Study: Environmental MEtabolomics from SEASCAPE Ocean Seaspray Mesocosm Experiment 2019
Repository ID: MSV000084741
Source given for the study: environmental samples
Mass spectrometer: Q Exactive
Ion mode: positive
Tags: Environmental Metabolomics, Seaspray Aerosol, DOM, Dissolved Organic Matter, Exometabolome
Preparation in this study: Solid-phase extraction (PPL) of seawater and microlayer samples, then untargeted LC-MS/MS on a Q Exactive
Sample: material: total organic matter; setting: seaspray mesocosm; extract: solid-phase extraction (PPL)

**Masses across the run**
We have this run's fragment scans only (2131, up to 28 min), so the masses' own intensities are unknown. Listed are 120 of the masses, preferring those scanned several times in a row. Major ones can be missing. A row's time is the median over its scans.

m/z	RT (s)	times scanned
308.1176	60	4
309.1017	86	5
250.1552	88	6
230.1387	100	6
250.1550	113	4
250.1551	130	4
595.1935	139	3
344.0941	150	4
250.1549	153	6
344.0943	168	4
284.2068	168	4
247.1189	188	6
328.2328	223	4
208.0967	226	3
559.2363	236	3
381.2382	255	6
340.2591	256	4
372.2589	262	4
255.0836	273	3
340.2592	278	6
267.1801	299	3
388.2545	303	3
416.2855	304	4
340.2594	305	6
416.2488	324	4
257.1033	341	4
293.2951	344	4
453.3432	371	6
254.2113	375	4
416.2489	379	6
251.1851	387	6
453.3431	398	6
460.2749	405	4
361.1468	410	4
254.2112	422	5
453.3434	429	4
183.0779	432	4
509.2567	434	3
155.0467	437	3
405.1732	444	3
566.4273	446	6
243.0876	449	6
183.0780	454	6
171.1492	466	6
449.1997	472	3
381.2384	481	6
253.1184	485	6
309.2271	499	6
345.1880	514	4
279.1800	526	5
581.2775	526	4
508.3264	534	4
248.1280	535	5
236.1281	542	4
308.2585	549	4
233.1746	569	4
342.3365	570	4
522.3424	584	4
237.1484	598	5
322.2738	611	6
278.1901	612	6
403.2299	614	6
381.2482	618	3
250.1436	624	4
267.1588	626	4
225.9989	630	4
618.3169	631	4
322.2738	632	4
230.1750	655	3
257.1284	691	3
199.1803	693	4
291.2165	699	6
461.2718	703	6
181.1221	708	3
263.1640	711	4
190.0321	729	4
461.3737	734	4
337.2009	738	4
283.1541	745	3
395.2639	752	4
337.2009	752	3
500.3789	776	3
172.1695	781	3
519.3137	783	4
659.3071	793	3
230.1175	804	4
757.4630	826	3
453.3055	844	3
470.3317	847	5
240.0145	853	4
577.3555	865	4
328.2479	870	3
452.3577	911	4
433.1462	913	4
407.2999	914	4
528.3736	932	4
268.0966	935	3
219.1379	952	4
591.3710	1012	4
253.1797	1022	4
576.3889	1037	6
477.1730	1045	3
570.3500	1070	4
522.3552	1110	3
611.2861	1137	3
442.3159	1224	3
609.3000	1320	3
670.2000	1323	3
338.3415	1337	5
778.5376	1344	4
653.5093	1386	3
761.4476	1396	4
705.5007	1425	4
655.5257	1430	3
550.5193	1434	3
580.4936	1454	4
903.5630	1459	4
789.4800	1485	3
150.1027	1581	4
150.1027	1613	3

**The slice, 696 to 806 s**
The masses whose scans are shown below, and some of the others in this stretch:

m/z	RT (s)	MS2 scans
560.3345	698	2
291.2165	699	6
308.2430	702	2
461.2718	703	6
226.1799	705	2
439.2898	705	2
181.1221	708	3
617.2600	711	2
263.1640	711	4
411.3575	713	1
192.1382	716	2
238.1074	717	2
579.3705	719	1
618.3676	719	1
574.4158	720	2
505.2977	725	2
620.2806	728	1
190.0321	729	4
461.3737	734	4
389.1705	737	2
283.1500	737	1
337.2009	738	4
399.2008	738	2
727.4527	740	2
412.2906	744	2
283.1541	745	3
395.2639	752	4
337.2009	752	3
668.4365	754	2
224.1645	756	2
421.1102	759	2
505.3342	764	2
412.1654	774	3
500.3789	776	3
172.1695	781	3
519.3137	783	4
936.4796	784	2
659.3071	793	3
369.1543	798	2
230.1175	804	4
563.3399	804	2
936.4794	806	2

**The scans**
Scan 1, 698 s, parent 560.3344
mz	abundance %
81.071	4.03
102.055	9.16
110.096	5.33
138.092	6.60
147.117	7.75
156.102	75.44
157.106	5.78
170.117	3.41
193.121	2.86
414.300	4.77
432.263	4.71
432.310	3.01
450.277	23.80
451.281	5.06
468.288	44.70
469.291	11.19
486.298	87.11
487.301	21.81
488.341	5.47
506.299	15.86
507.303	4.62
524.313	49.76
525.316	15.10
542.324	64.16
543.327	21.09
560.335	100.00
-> Precursor loses H2O to 542.324, 2 H2O to 524.313. Formula candidates: C28H51NO8P+ 0.84. Top candidate: [M+H]+ of C28H50NO8P. If C28H51NO8P+: assigned ions: 542.324 C28H49NO7P+, 524.313 C28H47NO6P+, 486.298 C25H45NO6P+, 468.288 C25H43NO5P+, 450.277 C25H41NO4P+, 414.300 C26H40NO3+, 156.102 C8H14NO2+, 147.117 C11H15+, 138.092 C8H12NO+, 110.096 C7H12N+, 102.055 C4H8NO2+, 81.071 C6H9+.

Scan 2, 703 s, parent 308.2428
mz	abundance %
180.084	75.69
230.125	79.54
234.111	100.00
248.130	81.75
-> Best ion formula, uncertain: C15H34NO5+. Another ion of the same compound would help confirm this.

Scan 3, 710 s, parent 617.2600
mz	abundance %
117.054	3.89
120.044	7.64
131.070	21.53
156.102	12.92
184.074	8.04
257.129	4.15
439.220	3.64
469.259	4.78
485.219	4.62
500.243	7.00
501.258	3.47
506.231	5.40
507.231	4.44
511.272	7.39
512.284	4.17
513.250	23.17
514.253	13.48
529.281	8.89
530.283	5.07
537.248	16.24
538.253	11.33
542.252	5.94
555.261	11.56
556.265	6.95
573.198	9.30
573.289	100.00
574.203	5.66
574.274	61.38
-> The ion is C33H37N4O8+. This scan alone may not settle the call. Some main peaks are unassigned, so the spectrum may be mixed.

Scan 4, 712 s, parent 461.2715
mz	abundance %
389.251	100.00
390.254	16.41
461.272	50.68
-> Likely formula C21H42O9 ([M+Na]+, ion C21H42NaO9+).
Peak assignments:
  m/z 389.251 C18H38NaO7+ (C3H4O2 lost)
  m/z 461.272 precursor
Chance of each structure for C21H42O9 [M+Na]+:
  CC(O)COC(C)COC(C)COC(C)COC(C)COC(C)COCCC(=O)O 24%
  CC(O)COC(C)COC(C)COC(C)COC(C)COC(C)COC(C)C(=O)O (in silico) 11%
  none of these 65%

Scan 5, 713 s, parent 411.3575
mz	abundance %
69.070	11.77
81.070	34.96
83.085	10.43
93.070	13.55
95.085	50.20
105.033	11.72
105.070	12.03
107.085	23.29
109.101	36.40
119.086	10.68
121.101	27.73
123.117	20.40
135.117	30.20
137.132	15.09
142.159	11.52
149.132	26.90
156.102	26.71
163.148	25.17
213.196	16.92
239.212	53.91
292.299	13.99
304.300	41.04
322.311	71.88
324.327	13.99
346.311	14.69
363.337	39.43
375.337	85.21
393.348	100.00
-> The ion is C24H47N2O3+.
Peak assignments:
  m/z 69.070 C5H9+
  m/z 81.070 C6H9+
  m/z 83.085 C6H11+
  m/z 93.070 C7H9+
  m/z 95.085 C7H11+
  m/z 105.033 C7H5O+
  m/z 105.070 C8H9+
  m/z 107.085 C8H11+
  m/z 109.101 C8H13+
  m/z 119.086 C9H11+
  m/z 121.101 C9H13+
  m/z 123.117 C9H15+
  m/z 135.117 C10H15+
  m/z 137.132 C10H17+
  m/z 142.159 C9H20N+
  m/z 149.132 C11H17+
  m/z 156.102 C8H14NO2+
  m/z 163.148 C12H19+
  m/z 213.196 C12H25N2O+ (C12H22O2 lost)
  m/z 239.212 C14H27N2O+ (C10H20O2 lost)
  m/z 292.299 C20H38N+ (C4H9NO3 lost)
  m/z 304.300 C21H38N+ (C3H9NO3 lost)
  m/z 322.311 C21H40NO+ (C3H7NO2 lost)
  m/z 346.311 C23H40NO+
  m/z 363.337 C23H43N2O+ (CH4O2 lost)
  m/z 375.337 C24H43N2O+ (2 H2O lost)
  m/z 393.348 C24H45N2O2+ (H2O lost)

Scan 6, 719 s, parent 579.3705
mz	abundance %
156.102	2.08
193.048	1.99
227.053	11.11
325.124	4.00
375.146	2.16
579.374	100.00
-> Best ion formula, uncertain: C27H56NaO11+. Another ion of the same compound would help confirm this.

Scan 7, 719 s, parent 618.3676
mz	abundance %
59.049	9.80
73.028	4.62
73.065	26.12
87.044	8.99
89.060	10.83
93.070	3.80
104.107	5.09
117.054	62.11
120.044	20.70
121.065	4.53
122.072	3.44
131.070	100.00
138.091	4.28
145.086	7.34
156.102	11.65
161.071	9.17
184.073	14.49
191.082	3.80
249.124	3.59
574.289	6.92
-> Fragments with one fitting formula: 156.102 C8H14NO2+, 145.086 C7H13O3+, 131.070 C6H11O3+, 117.054 C5H9O3+, 104.107 C5H14NO+, 89.060 C4H9O2+, 87.044 C4H7O2+, 73.065 C4H9O+, 59.049 C3H7O+.

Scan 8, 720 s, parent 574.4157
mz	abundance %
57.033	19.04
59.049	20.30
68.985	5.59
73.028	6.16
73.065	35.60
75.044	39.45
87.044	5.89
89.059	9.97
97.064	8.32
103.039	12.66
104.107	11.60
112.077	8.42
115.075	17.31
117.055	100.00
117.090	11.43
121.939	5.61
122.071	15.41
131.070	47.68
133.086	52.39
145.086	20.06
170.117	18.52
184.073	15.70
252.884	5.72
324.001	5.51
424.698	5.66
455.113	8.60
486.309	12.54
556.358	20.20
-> Likely formula C27H56O11 ([M+NH4]+, ion C27H60NO11+). This scan alone may not settle the call.
Peak assignments:
  m/z 57.033 C3H5O+
  m/z 59.049 C3H7O+
  m/z 73.028 C3H5O2+
  m/z 73.065 C4H9O+
  m/z 75.044 C3H7O2+
  m/z 87.044 C4H7O2+
  m/z 89.059 C4H9O2+
  m/z 97.064 C6H9O+
  m/z 103.039 C4H7O3+
  m/z 115.075 C6H11O2+
  m/z 117.055 C5H9O3+
  m/z 117.090 C6H13O2+
  m/z 131.070 C6H11O3+
  m/z 133.086 C6H13O3+
  m/z 145.086 C7H13O3+
  m/z 170.117 C9H16NO2+

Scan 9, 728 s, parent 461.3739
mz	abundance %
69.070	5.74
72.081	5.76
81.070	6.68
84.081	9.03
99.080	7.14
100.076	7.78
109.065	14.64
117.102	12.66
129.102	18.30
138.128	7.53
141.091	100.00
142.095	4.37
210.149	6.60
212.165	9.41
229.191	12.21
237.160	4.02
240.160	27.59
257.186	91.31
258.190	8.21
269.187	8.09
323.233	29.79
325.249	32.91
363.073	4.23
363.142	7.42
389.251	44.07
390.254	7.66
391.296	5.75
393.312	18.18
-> Precursor loses C5H8 to 393.312. Fragments with one fitting formula: 141.091 C8H13O2+, 138.128 C9H16N+, 129.102 C6H13N2O+, 117.102 C5H13N2O+, 109.065 C7H9O+, 100.076 C5H10NO+, 99.080 C6H11O+, 84.081 C5H10N+, 81.070 C6H9+, 72.081 C4H10N+, 69.070 C5H9+.

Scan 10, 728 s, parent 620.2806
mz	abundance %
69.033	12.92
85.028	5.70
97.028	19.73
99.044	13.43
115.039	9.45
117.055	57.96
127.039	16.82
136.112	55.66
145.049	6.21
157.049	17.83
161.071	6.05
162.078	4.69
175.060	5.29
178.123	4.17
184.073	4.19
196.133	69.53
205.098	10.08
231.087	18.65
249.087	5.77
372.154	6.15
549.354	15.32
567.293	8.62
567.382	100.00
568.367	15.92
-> Fragments with one fitting formula: 157.049 C7H9O4+, 145.049 C6H9O4+, 136.112 C9H14N+, 127.039 C6H7O3+, 117.055 C5H9O3+, 115.039 C5H7O3+, 99.044 C5H7O2+, 97.028 C5H5O2+, 85.028 C4H5O2+, 69.033 C4H5O+.

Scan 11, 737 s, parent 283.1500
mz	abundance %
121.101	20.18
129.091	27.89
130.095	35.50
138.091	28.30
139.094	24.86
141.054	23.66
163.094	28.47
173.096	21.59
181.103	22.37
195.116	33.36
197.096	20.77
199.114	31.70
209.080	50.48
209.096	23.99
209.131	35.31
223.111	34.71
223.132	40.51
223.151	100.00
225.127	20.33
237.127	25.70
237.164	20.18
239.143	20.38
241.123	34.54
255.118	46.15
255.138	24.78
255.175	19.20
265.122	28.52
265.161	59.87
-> Precursor loses C2H4 to 255.118. Fragments with one fitting formula: 129.091 C7H13O2+, 121.101 C9H13+.

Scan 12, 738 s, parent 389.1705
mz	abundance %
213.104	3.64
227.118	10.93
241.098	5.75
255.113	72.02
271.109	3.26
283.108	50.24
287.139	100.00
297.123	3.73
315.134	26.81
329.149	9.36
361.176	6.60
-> Likely formula C20H24N2O6 ([M+H]+, ion C20H25N2O6+).
Peak assignments:
  m/z 227.118 C14H15N2O+ (C6H10O5 lost)
  m/z 241.098 C14H13N2O2+ (C6H12O4 lost)
  m/z 255.113 C15H15N2O2+ (C5H10O4 lost)
  m/z 283.108 C16H15N2O3+ (C4H10O3 lost)
  m/z 287.139 C16H19N2O3+ (C4H6O3 lost)
  m/z 315.134 C17H19N2O4+ (C3H6O2 lost)
  m/z 329.149 C18H21N2O4+ (C2H4O2 lost)
  m/z 361.176 C19H25N2O5+ (CO lost)

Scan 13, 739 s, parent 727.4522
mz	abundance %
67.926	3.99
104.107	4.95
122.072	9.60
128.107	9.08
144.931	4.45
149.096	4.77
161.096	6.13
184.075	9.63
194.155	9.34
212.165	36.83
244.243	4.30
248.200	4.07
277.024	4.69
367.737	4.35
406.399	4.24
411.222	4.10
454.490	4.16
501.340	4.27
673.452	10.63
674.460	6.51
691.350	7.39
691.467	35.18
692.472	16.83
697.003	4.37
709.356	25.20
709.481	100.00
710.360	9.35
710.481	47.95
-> Best ion formula, uncertain: C41H63N2O9+. This scan alone may not settle the call.

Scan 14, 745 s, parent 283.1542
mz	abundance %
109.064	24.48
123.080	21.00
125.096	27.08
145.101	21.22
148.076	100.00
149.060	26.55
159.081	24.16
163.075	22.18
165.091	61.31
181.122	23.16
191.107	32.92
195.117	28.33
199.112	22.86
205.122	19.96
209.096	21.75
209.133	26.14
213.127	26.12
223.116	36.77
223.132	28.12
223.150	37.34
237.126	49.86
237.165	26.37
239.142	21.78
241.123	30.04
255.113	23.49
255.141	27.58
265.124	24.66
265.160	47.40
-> Best ion formula, uncertain: C15H23O5+.

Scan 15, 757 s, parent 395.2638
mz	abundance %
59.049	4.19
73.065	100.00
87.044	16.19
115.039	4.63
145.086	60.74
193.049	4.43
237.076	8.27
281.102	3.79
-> Best ion formula, uncertain: C19H39O8+.
Peak assignments:
  m/z 59.049 C3H7O+
  m/z 73.065 C4H9O+
  m/z 87.044 C4H7O2+
  m/z 115.039 C5H7O3+
  m/z 145.086 C7H13O3+

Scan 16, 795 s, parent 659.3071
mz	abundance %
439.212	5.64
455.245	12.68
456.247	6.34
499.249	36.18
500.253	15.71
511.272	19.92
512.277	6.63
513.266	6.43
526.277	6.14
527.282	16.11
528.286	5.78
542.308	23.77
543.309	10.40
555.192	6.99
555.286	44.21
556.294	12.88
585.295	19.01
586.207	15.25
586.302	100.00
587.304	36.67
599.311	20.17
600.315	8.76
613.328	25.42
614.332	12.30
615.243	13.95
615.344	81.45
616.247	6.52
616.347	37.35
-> Likely formula C36H42N4O8 ([M+H]+, ion C36H43N4O8+). This scan alone may not settle the call.
Peak assignments:
  m/z 455.245 C28H31N4O2+
  m/z 511.272 C33H37NO4+•
  m/z 527.282 C35H35N4O+
  m/z 555.286 C34H39N2O5+ (C2H4N2O3 lost)
  m/z 556.294 C34H40N2O5+•
  m/z 585.295 C35H41N2O6+ (CH2N2O2 lost)
  m/z 586.302 C35H42N2O6+•

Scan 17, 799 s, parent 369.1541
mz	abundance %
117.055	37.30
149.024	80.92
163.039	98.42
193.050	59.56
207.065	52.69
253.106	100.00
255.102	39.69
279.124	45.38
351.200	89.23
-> Likely formula C18H24O8 ([M+H]+, ion C18H25O8+).
Peak assignments:
  m/z 117.055 C5H9O3+
  m/z 149.024 C8H5O3+
  m/z 163.039 C9H7O3+
  m/z 193.050 C10H9O4+ (C8H16O4 lost)
  m/z 207.065 C11H11O4+ (C7H14O4 lost)
  m/z 255.102 C16H15O3+

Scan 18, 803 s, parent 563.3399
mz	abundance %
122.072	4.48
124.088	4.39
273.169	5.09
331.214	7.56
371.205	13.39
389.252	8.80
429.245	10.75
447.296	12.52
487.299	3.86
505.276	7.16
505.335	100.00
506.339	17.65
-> Likely formula C26H52O11 ([M+Na]+, ion C26H52NaO11+).
Peak assignments:
  m/z 273.169 C14H25O5+
  m/z 371.205 C17H32NaO7+ (C9H20O4 lost)
  m/z 389.252 C18H38NaO7+ (C8H14O4 lost)
  m/z 429.245 C20H38NaO8+ (C6H14O3 lost)
  m/z 447.296 C23H43O8+
  m/z 505.335 C24H50NaO9+ (C2H2O2 lost)
Chance of each structure for C26H52O11 [M+Na]+:
  CC(O)COC(C)COC(C)COC(C)COC(C)COC(C)COC(C)COC(C)COCC(=O)O (in silico) 9%
  CC(CO)OCC(C)OCC(C)OCC(C)OCC(C)OCC(C)OCC(C)OCC(C)OCC(=O)O (in silico) 6%
  none of these 85%

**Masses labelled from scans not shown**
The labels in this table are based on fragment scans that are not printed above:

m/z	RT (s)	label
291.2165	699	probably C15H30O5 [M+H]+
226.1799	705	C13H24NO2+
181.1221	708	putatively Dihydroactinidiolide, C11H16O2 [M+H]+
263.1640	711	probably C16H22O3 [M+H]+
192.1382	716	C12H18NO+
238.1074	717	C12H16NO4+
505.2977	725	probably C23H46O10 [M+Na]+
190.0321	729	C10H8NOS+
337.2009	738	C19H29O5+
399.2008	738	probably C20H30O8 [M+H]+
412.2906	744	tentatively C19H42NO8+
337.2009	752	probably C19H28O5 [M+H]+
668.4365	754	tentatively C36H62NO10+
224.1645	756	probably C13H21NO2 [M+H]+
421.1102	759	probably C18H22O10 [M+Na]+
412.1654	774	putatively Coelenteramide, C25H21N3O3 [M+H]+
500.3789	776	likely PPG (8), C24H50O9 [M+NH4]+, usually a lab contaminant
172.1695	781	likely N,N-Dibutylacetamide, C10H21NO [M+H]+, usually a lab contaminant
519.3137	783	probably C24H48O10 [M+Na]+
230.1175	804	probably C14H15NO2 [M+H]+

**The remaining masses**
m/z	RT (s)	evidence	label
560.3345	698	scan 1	unknown
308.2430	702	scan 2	tentatively C15H34NO5+
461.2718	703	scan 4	probably C21H42O9 [M+Na]+
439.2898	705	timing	probably [M+H]+ of the molecule that gives 461.2718 (C21H42O9)
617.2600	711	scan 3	probably C33H37N4O8+ (the spectrum may be mixed)
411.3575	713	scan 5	C24H47N2O3+
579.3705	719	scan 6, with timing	probably [M+Na]+ of the molecule that gives 574.4158 (C27H56O11)
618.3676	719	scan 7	unknown
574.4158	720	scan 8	probably C27H56O11 [M+NH4]+
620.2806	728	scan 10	unknown
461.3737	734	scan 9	unknown
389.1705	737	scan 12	probably C20H24N2O6 [M+H]+
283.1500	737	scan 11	unknown
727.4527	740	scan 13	tentatively C41H63N2O9+
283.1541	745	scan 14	tentatively C15H23O5+
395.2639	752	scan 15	tentatively C19H39O8+
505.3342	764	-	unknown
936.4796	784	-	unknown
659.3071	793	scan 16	probably C36H42N4O8 [M+H]+
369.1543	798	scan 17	probably C18H24O8 [M+H]+
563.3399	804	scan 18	probably C26H52O11 [M+Na]+
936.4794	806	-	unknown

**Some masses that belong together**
- At 703 s, 2 masses probably come from one molecule, C21H42O9: 461.2718 [M+Na]+ and 439.2898 [M+H]+.
- At 720 s, 2 masses probably come from one molecule, C27H56O11: 574.4158 [M+NH4]+ and 579.3705 [M+Na]+.